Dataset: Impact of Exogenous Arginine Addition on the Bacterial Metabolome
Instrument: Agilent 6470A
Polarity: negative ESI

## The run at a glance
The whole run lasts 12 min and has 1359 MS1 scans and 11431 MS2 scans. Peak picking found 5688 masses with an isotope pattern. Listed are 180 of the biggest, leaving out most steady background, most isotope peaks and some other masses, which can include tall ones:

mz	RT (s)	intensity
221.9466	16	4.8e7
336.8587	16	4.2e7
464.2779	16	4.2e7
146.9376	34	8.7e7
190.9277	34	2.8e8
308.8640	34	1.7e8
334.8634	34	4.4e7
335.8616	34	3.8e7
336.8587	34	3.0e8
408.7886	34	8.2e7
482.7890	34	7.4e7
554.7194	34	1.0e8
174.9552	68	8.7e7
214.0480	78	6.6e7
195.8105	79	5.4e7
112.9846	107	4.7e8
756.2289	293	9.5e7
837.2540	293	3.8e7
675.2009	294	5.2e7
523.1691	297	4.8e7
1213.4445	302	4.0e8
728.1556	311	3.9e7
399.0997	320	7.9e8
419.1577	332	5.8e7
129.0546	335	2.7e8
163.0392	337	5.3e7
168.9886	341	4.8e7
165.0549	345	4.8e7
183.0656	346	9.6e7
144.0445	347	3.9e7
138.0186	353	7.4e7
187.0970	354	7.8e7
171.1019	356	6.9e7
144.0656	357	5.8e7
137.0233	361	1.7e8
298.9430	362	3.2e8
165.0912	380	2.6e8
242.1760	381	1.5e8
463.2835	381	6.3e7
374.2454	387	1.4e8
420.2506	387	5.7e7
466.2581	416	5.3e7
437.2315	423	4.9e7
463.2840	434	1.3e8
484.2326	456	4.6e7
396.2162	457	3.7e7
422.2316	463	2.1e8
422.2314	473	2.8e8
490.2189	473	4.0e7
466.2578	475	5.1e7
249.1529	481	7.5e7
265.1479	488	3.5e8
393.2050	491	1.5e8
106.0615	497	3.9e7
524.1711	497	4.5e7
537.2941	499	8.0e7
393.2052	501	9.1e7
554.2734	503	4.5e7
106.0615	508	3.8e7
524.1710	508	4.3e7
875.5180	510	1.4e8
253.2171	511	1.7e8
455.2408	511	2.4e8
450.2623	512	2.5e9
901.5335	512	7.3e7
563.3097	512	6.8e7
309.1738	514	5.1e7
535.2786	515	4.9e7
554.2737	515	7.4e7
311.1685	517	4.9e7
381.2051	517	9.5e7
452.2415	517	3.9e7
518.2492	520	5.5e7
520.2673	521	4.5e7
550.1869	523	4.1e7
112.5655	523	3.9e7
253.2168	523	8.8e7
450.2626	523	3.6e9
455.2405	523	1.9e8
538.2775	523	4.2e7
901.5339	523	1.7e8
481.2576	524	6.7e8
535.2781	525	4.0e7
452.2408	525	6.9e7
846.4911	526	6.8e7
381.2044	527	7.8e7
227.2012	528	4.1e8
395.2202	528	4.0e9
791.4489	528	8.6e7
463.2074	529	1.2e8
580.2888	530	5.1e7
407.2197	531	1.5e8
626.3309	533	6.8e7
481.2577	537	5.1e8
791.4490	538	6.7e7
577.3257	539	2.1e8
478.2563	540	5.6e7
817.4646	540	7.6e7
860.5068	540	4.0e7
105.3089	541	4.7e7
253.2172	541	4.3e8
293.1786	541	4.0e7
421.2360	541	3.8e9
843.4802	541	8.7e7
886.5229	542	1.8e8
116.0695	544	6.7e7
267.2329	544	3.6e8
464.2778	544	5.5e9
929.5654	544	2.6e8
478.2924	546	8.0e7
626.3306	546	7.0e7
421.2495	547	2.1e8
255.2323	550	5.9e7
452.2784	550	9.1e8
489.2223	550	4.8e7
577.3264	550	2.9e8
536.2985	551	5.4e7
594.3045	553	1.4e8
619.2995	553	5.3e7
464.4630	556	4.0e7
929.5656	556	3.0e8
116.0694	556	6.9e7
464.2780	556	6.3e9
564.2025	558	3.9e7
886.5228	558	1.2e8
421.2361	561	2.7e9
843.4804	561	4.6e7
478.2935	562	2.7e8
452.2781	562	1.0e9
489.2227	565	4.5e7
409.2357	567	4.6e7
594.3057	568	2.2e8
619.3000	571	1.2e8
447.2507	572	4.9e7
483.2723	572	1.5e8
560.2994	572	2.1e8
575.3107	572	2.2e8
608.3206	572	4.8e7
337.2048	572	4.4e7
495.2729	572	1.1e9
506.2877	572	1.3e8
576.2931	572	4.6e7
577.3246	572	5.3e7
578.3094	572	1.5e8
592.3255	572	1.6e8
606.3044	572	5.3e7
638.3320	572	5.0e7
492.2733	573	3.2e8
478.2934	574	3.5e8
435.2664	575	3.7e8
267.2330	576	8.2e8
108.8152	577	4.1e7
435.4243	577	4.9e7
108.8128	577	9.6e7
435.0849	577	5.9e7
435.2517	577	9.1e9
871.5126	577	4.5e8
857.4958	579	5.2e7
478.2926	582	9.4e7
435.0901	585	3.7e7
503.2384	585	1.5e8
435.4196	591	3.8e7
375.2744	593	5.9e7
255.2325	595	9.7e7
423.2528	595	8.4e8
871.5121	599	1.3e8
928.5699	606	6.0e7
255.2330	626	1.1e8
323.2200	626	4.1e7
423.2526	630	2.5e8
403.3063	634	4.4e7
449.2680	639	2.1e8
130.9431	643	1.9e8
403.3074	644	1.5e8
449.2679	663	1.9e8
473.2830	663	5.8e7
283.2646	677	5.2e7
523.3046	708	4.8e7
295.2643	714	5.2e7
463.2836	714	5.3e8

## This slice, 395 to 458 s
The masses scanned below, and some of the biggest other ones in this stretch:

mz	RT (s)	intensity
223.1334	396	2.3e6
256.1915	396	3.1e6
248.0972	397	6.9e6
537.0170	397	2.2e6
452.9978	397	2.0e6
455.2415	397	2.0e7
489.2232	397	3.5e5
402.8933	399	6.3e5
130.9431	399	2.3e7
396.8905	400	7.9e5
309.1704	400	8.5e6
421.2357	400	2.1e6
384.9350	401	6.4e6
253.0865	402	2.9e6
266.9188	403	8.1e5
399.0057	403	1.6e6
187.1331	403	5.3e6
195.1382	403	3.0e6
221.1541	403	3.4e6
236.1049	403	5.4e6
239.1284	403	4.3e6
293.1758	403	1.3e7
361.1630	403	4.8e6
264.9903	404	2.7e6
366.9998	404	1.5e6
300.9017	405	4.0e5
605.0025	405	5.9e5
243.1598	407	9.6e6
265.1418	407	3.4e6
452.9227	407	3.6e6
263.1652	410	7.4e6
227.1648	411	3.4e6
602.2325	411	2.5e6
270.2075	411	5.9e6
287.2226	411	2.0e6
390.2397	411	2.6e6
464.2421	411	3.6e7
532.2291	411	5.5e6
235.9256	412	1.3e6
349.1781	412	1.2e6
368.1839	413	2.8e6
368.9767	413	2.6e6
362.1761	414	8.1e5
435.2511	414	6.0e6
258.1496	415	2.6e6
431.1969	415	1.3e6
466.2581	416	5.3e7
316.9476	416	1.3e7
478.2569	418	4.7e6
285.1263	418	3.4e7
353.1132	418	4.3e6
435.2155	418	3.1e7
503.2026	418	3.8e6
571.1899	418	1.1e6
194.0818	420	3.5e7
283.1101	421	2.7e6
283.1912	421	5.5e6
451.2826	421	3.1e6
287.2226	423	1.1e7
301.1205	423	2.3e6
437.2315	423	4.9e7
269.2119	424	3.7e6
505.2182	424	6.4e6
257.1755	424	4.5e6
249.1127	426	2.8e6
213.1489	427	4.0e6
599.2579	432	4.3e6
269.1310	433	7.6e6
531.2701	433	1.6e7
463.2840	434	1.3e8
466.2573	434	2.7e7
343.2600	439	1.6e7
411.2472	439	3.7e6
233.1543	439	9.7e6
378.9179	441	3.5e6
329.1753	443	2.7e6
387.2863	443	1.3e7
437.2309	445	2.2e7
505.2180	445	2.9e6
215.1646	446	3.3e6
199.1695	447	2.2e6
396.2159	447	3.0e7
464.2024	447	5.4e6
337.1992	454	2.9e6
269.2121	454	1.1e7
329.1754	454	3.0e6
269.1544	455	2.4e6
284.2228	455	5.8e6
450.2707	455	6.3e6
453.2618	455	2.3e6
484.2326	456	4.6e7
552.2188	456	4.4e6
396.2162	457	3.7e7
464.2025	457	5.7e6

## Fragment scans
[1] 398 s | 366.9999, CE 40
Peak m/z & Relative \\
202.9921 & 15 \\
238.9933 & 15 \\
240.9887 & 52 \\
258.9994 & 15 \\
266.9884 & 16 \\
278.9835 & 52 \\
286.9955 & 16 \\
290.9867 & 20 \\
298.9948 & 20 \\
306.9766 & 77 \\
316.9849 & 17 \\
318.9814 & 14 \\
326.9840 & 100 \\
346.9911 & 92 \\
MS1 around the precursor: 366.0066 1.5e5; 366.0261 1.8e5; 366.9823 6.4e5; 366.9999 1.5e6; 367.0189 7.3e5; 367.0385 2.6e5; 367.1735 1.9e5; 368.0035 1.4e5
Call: Mass differences fit HF to 346.9911, C2H4O2 to 306.9766. The spectrum may be mixed.

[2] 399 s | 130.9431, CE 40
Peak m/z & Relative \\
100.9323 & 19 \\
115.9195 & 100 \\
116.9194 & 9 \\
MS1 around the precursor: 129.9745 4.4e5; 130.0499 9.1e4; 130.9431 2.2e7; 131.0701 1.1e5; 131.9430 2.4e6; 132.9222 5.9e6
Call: Likely inorganic or metal-containing ion. (p = 0.80)

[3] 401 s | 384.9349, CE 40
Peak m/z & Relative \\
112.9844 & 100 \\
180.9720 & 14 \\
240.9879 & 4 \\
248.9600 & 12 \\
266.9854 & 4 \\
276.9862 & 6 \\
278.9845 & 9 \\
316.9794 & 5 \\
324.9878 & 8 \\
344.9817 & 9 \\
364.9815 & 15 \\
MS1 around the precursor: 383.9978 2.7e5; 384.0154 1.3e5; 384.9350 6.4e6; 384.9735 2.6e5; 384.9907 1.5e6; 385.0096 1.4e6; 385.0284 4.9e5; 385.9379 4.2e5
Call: Reads as salt cluster ion (C6O6F9Na2-). (p = 0.96)

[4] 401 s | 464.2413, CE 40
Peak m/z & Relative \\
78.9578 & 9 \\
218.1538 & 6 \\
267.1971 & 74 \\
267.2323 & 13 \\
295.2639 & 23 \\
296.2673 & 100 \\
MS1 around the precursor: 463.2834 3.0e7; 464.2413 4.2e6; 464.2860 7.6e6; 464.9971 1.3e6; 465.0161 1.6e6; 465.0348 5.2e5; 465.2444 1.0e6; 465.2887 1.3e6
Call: Ion formula C21H39NO8P-; adduct and structure open. (p = 0.95) Class: Glycerophospholipids. The spectrum may be mixed.

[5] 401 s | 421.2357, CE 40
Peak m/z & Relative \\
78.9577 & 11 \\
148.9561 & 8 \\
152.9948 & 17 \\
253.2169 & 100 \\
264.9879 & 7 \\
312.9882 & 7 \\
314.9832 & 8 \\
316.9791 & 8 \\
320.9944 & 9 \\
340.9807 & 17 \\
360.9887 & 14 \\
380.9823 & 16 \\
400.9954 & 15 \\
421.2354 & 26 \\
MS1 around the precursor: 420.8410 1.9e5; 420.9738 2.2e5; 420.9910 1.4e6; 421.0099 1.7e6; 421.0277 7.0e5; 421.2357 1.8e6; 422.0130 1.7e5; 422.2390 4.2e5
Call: Ion C20H38O7P-, likely [M-H]- of C20H39O7P; structure open. (p = 0.97) Class: Glycerophospholipids.

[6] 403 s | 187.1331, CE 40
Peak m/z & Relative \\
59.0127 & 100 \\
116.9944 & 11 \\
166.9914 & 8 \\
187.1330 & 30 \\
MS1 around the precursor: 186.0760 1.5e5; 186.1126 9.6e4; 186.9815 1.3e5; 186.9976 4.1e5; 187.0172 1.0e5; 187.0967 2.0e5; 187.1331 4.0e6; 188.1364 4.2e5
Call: Ion C10H19O3-, likely [M-H]- of C10H20O3; structure open. (p = 0.90).
Chance of each structure for C10H20O3 [M-H]-: 3-Hydroxydecanoic acid, CCCCCCCC(O)CC(=O)O: 0.28; not listed: 0.72

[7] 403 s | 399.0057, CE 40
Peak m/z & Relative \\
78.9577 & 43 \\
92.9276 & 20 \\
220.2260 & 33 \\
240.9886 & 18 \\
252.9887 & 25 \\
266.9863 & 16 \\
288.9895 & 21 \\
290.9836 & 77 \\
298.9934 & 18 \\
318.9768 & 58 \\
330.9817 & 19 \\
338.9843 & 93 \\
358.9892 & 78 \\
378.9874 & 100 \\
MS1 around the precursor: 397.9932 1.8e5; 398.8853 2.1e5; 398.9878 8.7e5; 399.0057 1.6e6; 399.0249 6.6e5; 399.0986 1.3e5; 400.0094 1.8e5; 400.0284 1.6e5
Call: Mass differences fit C2H4O2 to 338.9843. The spectrum may be mixed.

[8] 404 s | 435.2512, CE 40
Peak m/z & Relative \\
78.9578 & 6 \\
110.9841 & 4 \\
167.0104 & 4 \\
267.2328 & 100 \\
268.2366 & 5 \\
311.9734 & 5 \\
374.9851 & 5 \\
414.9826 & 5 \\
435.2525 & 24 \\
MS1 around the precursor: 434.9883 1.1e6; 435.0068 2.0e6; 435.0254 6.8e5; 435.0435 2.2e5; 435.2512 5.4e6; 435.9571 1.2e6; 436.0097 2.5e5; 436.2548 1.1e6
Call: Ion C21H40O7P-, likely [M-H]- of C21H41O7P; structure open. (p = 0.86) Class: Glycerophospholipids. A better scan would help confirm this. The spectrum may be mixed.
Chance of each structure for C21H41O7P [M-H]-: CCCCCCCC=CCCCCCCCC(=O)OCC(O)COP(=O)(O)OC (in silico): 0.10; not listed: 0.90

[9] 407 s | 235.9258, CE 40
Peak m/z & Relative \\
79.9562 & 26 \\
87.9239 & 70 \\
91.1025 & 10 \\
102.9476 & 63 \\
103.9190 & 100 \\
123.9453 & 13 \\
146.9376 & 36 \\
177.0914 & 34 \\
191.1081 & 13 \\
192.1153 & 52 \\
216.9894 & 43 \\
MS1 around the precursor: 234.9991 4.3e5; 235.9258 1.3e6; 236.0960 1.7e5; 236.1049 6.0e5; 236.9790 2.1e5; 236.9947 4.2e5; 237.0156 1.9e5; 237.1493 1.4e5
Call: Reads as iron adduct ion (FeC4H4O8-). (p = 0.58)

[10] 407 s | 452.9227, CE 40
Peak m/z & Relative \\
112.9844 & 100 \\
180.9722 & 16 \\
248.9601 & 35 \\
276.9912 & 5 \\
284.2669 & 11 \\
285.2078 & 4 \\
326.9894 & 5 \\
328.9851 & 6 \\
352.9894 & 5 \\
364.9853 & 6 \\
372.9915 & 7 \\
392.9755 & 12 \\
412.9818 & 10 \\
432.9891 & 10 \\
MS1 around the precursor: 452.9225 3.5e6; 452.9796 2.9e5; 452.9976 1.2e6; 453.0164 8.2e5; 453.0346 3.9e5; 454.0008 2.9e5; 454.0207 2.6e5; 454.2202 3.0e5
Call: Likely inorganic or metal-containing ion. A better scan would help confirm this. (p = 0.78)

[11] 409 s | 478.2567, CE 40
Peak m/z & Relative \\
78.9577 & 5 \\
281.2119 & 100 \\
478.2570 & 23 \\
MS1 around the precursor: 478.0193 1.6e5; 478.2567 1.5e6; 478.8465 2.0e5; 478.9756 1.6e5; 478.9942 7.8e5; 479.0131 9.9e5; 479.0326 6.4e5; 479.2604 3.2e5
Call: Tentative formulas, best first: C22H41NO8P-, score 0.80. Top candidate: [M-H]- of C22H42NO8P.

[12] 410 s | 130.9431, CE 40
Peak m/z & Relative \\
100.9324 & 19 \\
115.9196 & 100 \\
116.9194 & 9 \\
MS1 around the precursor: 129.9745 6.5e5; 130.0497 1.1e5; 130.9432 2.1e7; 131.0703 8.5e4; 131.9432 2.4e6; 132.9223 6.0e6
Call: Likely inorganic or metal-containing ion. (p = 0.80)

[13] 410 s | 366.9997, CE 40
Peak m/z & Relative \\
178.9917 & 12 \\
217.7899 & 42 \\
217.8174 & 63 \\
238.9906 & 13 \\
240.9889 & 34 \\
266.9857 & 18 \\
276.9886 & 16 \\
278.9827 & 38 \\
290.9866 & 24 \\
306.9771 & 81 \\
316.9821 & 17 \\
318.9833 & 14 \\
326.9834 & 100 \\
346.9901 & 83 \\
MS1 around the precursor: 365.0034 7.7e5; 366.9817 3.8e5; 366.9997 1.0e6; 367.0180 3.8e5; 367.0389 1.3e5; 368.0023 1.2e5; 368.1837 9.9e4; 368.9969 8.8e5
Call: Mass differences fit HF to 346.9901, C2H4O2 to 306.9771.

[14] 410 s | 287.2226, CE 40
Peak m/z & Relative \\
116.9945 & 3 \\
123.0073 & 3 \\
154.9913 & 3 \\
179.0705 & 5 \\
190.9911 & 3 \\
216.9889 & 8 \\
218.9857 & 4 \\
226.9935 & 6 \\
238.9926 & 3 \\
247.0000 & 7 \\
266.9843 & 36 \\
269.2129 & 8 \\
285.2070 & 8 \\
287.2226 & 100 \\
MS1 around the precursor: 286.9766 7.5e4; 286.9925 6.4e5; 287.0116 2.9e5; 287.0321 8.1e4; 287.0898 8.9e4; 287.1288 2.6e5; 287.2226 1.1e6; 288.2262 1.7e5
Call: Best ion formula, uncertain: C16H31O4-. The spectrum may be mixed.

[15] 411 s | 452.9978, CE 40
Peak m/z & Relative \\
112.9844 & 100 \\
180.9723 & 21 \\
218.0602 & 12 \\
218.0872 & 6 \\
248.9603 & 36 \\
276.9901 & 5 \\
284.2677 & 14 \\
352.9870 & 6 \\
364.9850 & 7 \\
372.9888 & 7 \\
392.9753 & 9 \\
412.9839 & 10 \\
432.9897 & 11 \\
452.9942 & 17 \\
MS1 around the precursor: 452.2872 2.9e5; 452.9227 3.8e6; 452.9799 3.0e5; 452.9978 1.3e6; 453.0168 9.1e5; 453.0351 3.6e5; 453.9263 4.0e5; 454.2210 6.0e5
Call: Likely inorganic or metal-containing ion. (p = 0.80) The spectrum may be mixed.

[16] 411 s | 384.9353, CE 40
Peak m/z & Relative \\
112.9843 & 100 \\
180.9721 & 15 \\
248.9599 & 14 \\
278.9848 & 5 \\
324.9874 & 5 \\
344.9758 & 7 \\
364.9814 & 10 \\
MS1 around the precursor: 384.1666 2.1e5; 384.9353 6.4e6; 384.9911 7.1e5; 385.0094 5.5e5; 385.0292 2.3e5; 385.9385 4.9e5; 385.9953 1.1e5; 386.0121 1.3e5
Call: Reads as salt cluster ion (C6O6F9Na2-). (p = 0.96)

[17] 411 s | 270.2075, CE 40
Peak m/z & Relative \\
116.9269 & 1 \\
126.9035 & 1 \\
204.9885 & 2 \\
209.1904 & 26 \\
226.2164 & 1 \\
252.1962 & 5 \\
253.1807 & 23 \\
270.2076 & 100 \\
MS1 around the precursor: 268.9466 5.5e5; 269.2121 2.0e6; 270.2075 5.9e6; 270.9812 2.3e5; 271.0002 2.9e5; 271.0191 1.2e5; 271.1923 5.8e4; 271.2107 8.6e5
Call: Ion C15H28NO3-, likely [M-H]- of C15H29NO3; structure open. (p = 0.99). Class: Fatty Acyls.
Chance of each structure for C15H29NO3 [M-H]-: 15-amino-15-oxopentadecanoic acid, NC(=O)CCCCCCCCCCCCCC(=O)O (in silico): 0.20; not listed: 0.80

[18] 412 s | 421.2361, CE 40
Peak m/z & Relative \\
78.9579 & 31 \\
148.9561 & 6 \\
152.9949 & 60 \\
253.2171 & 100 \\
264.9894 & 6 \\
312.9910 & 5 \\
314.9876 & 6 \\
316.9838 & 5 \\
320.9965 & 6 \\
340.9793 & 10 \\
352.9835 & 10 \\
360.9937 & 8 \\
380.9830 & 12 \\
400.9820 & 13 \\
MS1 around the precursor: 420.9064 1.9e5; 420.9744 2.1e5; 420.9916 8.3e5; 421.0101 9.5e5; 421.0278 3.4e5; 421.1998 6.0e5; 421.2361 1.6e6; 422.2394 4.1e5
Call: Probably LPA 17:1, C20H39O7P, as [M-H]-. (p = 0.78) The spectrum may be mixed.

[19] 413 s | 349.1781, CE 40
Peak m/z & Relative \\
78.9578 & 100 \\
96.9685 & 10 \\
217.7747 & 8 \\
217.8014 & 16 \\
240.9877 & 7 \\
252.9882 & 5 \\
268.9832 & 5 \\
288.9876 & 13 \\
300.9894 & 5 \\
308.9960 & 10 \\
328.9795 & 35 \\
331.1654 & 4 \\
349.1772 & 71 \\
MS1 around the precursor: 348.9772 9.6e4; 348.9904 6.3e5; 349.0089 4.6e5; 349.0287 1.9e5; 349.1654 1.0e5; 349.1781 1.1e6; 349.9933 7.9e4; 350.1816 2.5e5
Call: Best ion formula, uncertain: C16H30O6P-. (p = 0.68) The spectrum may be mixed.

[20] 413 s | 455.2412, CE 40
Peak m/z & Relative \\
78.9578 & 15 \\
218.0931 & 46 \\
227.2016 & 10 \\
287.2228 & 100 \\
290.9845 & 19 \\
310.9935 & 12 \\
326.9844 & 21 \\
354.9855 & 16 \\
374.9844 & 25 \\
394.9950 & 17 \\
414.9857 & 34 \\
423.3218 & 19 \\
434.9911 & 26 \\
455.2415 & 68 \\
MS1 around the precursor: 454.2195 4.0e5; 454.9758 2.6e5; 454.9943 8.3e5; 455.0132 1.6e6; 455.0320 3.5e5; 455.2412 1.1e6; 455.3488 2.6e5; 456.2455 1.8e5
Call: Ion formula C20H40O9P-; adduct and structure open. Another ion of the same compound would help confirm this. The spectrum may be mixed.

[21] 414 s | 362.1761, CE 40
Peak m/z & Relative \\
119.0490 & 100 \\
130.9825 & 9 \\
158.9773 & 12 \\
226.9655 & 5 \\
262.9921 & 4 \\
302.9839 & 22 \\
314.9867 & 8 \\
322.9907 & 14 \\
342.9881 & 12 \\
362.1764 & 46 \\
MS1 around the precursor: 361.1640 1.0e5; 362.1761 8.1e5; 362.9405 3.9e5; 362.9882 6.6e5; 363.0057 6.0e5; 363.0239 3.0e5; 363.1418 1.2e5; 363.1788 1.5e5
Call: Tentative formulas, best first: C23H24NO3-, score 0.24.

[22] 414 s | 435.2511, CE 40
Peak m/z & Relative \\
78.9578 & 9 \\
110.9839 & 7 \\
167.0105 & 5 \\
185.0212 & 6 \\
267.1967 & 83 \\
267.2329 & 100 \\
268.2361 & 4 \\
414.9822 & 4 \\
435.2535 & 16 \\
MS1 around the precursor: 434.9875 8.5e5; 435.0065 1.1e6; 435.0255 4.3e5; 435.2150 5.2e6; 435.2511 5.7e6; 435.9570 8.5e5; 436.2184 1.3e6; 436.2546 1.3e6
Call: Ion C21H40O7P-, likely [M-H]- of C21H41O7P; structure open. A better scan would help confirm this. (p = 0.86) The spectrum may be mixed.
Chance of each structure for C21H41O7P [M-H]-: CCCCCCCC=CCCCCCCCC(=O)OCC(O)COP(=O)(O)OC (in silico): 0.10; not listed: 0.90

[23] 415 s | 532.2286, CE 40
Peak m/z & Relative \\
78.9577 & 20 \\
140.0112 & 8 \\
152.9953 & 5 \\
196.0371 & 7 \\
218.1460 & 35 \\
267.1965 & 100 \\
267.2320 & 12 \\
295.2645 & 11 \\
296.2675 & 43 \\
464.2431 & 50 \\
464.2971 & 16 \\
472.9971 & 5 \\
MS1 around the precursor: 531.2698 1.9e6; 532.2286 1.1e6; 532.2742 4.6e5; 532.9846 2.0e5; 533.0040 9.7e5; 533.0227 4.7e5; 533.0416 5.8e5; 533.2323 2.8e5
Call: Best ion formula, uncertain: C22H40NNaO10P-. Another ion of the same compound would help confirm this.

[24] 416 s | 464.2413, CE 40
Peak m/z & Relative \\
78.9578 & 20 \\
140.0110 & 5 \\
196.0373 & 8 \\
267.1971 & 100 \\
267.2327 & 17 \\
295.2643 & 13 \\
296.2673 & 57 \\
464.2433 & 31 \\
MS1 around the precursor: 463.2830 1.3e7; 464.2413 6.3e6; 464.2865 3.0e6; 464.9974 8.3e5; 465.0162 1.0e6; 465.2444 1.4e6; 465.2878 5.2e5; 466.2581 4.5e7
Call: Probably PE 16:1, C21H40NO8P, as [M-H]-. (p = 0.88)

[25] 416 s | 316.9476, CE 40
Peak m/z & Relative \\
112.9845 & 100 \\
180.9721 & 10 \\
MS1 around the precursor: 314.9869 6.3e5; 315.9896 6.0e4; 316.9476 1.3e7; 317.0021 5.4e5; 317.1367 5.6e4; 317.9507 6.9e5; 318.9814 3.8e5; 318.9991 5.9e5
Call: Likely inorganic or metal-containing ion. (p = 0.80)

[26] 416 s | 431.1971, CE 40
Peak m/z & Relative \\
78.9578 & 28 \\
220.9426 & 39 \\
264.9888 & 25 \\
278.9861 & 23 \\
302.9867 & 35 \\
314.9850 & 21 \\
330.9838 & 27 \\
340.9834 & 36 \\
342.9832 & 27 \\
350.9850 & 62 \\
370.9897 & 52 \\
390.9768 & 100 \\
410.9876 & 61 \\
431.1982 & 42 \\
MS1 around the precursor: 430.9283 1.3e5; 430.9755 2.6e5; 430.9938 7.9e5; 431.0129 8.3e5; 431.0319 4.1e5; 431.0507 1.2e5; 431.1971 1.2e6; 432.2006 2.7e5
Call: Ion formula C18H37ClO7P-; adduct and structure open. Another ion of the same compound would help confirm this. Much of the strong signal is not assigned to this ion. The spectrum may be mixed.

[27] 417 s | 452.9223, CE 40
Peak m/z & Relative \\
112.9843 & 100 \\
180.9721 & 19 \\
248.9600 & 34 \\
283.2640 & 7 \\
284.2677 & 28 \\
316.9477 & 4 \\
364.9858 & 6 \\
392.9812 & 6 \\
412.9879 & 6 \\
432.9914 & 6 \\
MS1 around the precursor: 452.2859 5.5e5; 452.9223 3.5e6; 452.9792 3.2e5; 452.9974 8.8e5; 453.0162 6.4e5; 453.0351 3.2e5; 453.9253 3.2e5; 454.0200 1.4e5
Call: Likely inorganic or metal-containing ion. (p = 0.80)

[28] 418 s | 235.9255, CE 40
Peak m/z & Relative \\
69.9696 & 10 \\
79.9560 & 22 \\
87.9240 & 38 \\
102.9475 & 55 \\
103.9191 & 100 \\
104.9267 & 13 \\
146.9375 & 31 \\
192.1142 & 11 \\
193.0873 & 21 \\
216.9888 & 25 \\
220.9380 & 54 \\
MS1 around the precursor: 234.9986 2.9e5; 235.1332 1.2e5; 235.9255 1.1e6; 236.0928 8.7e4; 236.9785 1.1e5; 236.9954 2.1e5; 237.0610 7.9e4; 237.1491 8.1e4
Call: Likely inorganic or metal-containing ion. (p = 0.80)

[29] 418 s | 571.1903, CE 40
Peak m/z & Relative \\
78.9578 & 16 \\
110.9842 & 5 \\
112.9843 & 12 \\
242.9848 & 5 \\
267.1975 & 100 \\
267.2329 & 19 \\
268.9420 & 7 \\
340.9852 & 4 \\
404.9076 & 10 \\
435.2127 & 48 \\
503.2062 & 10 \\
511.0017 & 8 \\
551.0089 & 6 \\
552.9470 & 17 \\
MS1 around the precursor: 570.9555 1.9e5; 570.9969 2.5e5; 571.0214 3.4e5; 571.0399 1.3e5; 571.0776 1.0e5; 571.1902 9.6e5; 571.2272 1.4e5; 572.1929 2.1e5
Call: Tentative formulas, best first: C21H36N2O14P-, score 0.08. The spectrum may be mixed.

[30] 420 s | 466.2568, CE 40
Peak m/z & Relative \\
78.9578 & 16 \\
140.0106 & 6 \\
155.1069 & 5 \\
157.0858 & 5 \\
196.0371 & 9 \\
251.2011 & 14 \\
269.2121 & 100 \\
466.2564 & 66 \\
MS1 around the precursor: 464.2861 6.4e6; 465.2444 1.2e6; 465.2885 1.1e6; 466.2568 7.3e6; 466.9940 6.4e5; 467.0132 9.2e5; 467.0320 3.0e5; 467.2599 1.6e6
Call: Ion formula C21H41NO8P-; adduct and structure open. (p = 0.99) Class: Glycerophospholipids.

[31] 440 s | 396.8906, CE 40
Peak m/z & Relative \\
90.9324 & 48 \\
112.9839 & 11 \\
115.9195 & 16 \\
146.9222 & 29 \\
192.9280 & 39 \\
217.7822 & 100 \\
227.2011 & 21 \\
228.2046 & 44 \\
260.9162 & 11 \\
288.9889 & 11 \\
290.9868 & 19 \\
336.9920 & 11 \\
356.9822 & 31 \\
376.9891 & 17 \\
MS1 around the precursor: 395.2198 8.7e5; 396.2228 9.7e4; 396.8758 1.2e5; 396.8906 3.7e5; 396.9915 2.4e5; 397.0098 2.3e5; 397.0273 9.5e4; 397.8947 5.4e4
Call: Likely inorganic or metal-containing ion. A better scan would help confirm this. (p = 0.78) The spectrum may be mixed.

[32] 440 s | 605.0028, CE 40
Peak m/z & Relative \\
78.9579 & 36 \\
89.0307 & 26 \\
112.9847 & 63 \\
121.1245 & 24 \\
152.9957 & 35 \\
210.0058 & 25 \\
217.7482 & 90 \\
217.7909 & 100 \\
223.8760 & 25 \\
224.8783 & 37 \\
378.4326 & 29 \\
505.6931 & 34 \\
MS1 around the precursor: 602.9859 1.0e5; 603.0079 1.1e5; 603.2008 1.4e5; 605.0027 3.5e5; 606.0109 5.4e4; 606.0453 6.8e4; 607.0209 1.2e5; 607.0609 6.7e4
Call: Likely inorganic or metal-containing ion. (p = 0.65)

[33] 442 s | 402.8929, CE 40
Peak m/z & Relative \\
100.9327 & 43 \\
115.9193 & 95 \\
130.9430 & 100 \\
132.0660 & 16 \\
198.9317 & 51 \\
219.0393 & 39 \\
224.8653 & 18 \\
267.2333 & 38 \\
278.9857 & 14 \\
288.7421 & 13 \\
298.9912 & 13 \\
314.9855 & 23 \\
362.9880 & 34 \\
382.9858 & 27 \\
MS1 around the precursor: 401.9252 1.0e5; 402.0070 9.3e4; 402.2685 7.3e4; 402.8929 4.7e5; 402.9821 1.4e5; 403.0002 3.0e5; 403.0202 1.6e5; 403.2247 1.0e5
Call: Likely inorganic or metal-containing ion. (p = 0.80) The spectrum may be mixed.

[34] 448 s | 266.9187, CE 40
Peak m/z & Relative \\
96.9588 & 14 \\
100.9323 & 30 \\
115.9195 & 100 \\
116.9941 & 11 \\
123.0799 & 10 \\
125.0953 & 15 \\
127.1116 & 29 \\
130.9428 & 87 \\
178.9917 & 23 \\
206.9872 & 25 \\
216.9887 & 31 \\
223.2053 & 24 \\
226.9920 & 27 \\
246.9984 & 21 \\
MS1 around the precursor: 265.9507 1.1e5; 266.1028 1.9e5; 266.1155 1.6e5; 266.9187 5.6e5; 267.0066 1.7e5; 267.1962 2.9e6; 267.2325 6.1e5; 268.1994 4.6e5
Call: Likely metal adduct ion. (p = 0.61) The spectrum may be mixed.

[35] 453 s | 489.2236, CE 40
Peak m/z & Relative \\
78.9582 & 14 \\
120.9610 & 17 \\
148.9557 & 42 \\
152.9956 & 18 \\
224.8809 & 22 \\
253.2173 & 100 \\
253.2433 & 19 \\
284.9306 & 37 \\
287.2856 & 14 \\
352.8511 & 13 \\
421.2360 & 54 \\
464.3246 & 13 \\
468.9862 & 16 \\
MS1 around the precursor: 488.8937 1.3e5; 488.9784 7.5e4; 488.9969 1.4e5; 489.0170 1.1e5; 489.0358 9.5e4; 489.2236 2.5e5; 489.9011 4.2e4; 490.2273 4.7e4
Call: Best ion formula, uncertain: C21H39NaO9P-. Another ion of the same compound would help confirm this. The spectrum may be mixed.

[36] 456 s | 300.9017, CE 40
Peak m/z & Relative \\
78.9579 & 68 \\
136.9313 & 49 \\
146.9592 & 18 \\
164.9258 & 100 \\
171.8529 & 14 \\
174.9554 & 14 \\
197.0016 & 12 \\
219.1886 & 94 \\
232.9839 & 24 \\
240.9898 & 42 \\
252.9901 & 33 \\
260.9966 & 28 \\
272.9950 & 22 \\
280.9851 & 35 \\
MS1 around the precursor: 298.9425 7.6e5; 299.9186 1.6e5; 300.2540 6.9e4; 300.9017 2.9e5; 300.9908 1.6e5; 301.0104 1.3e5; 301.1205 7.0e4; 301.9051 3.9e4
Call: Likely inorganic or metal-containing ion. (p = 0.80) The spectrum may be mixed.

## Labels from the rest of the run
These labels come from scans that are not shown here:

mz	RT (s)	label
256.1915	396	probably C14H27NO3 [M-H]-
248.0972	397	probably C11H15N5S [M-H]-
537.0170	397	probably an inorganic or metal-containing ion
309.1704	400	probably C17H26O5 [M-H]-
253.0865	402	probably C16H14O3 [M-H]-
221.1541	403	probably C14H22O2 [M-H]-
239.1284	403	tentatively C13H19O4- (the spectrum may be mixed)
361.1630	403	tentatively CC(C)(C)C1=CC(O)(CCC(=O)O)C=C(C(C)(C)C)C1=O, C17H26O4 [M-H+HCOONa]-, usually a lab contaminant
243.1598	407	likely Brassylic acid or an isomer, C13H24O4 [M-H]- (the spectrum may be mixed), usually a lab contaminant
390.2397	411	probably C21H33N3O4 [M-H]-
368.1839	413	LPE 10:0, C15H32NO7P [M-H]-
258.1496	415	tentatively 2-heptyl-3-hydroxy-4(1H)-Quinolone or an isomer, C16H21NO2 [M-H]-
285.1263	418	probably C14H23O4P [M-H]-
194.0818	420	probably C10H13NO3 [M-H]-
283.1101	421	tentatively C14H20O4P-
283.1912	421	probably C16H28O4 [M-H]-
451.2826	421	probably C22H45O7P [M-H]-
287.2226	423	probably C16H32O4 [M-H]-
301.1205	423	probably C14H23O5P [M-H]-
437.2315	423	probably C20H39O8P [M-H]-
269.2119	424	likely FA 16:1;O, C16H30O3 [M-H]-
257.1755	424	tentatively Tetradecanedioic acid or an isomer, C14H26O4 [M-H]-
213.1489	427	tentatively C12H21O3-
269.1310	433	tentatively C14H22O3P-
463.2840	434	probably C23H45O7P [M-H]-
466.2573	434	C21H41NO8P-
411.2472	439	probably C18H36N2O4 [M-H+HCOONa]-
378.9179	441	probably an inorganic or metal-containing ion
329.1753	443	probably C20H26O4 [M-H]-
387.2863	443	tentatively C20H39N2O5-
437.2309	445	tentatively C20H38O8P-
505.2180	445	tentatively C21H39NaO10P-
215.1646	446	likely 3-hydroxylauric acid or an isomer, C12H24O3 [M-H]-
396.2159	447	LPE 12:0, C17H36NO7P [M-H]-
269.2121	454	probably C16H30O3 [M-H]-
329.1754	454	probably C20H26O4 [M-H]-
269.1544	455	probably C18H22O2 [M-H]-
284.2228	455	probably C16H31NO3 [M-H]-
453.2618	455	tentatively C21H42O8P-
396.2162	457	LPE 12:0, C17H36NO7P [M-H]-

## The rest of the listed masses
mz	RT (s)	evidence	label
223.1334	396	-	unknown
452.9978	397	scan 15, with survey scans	probably an isotope peak of 451.0014
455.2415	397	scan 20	probably C20H40O9P- (the spectrum may be mixed)
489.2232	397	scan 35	tentatively C21H39NaO9P- (the spectrum may be mixed)
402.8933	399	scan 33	probably an inorganic or metal-containing ion
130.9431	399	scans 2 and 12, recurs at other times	probably an inorganic or metal-containing ion (perhaps background, or a peak's tail)
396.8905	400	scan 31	probably an inorganic or metal-containing ion
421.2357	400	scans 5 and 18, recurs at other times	likely LPA 17:1, C20H39O7P [M-H]- (the spectrum may be mixed) (perhaps background, or a peak's tail)
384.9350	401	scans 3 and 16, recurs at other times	probably a salt cluster ion (perhaps background, or a peak's tail)
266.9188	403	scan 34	probably a metal adduct ion
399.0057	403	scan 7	unknown
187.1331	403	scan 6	probably C10H20O3 [M-H]-
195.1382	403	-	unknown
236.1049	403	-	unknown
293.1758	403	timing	probably [M-H]- of the molecule that gives 361.1630 (tentatively CC(C)(C)C1=CC(O)(CCC(=O)O)C=C(C(C)(C)C)C1=O), usually a lab contaminant
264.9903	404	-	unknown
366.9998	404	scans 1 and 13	unknown
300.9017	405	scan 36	probably an inorganic or metal-containing ion
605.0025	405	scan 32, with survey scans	probably an isotope peak of 603.0060
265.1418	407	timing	probably [M+Na-2H]- of the molecule that gives 243.1598 (likely Brassylic acid or an isomer), usually a lab contaminant
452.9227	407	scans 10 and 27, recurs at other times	probably an inorganic or metal-containing ion (perhaps background, or a peak's tail)
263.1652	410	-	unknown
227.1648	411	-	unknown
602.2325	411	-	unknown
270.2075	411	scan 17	probably C15H29NO3 [M-H]-
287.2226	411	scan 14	tentatively C16H31O4- (the spectrum may be mixed)
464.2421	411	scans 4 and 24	likely PE 16:1, C21H40NO8P [M-H]-
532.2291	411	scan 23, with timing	probably [M-H+HCOONa]- of the molecule that gives 464.2421 (likely PE 16:1)
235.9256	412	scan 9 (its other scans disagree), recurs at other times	probably an iron adduct ion (perhaps background, or a peak's tail)
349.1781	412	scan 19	tentatively C16H30O6P- (the spectrum may be mixed)
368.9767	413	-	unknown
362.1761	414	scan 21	unknown
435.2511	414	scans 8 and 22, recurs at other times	probably C21H41O7P [M-H]- (the spectrum may be mixed) (perhaps background, or a peak's tail)
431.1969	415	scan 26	probably C18H37ClO7P- (the spectrum may be mixed)
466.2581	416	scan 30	C21H41NO8P-
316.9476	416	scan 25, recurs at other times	probably an inorganic or metal-containing ion (perhaps background, or a peak's tail)
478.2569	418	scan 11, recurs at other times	unknown (perhaps background, or a peak's tail)
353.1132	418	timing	probably [M-H+HCOONa]- of the molecule that gives 285.1263 (C14H23O4P)
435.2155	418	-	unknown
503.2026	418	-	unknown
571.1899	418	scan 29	unknown
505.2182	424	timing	probably [M-H+HCOONa]- of the molecule that gives 437.2315 (C20H39O8P)
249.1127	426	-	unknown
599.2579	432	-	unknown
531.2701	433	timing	probably [M-H+HCOONa]- of the molecule that gives 463.2840 (C23H45O7P)
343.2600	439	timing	probably [M-H]- of the molecule that gives 411.2472 (C18H36N2O4)
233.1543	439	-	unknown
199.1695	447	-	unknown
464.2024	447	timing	probably [M-H+HCOONa]- of the molecule that gives 396.2159 (LPE 12:0)
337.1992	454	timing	probably [M-H+HCOONa]- of the molecule that gives 269.2121 (C16H30O3)
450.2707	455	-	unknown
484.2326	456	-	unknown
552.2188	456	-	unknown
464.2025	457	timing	probably [M-H+HCOONa]- of the molecule that gives 396.2162 (LPE 12:0)

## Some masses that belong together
- At 403 s, 2 masses probably come from one molecule, tentatively CC(C)(C)C1=CC(O)(CCC(=O)O)C=C(C(C)(C)C)C1=O (C17H26O4), usually a lab contaminant: 361.1630 [M-H+HCOONa]- and 293.1758 [M-H]-.
- At 407 s, 2 masses probably come from one molecule, likely Brassylic acid or an isomer (C13H24O4), usually a lab contaminant: 243.1598 [M-H]- and 265.1418 [M+Na-2H]-.
- At 411 s, 2 masses probably come from one molecule, likely PE 16:1 (C21H40NO8P): 464.2421 [M-H]- and 532.2291 [M-H+HCOONa]-.
- At 418 s, 2 masses probably come from one molecule, C14H23O4P: 285.1263 [M-H]- and 353.1132 [M-H+HCOONa]-.
- At 423 s, 2 masses probably come from one molecule, C20H39O8P: 437.2315 [M-H]- and 505.2182 [M-H+HCOONa]-.
- At 434 s, 2 masses probably come from one molecule, C23H45O7P: 463.2840 [M-H]- and 531.2701 [M-H+HCOONa]-.
- At 439 s, 2 masses probably come from one molecule, C18H36N2O4: 411.2472 [M-H+HCOONa]- and 343.2600 [M-H]-.
- At 447 s, 2 masses probably come from one molecule, LPE 12:0 (C17H36NO7P): 396.2159 [M-H]- and 464.2024 [M-H+HCOONa]-.
- At 454 s, 2 masses probably come from one molecule, C16H30O3: 269.2121 [M-H]- and 337.1992 [M-H+HCOONa]-.
- At 457 s, 2 masses probably come from one molecule, LPE 12:0 (C17H36NO7P): 396.2162 [M-H]- and 464.2025 [M-H+HCOONa]-.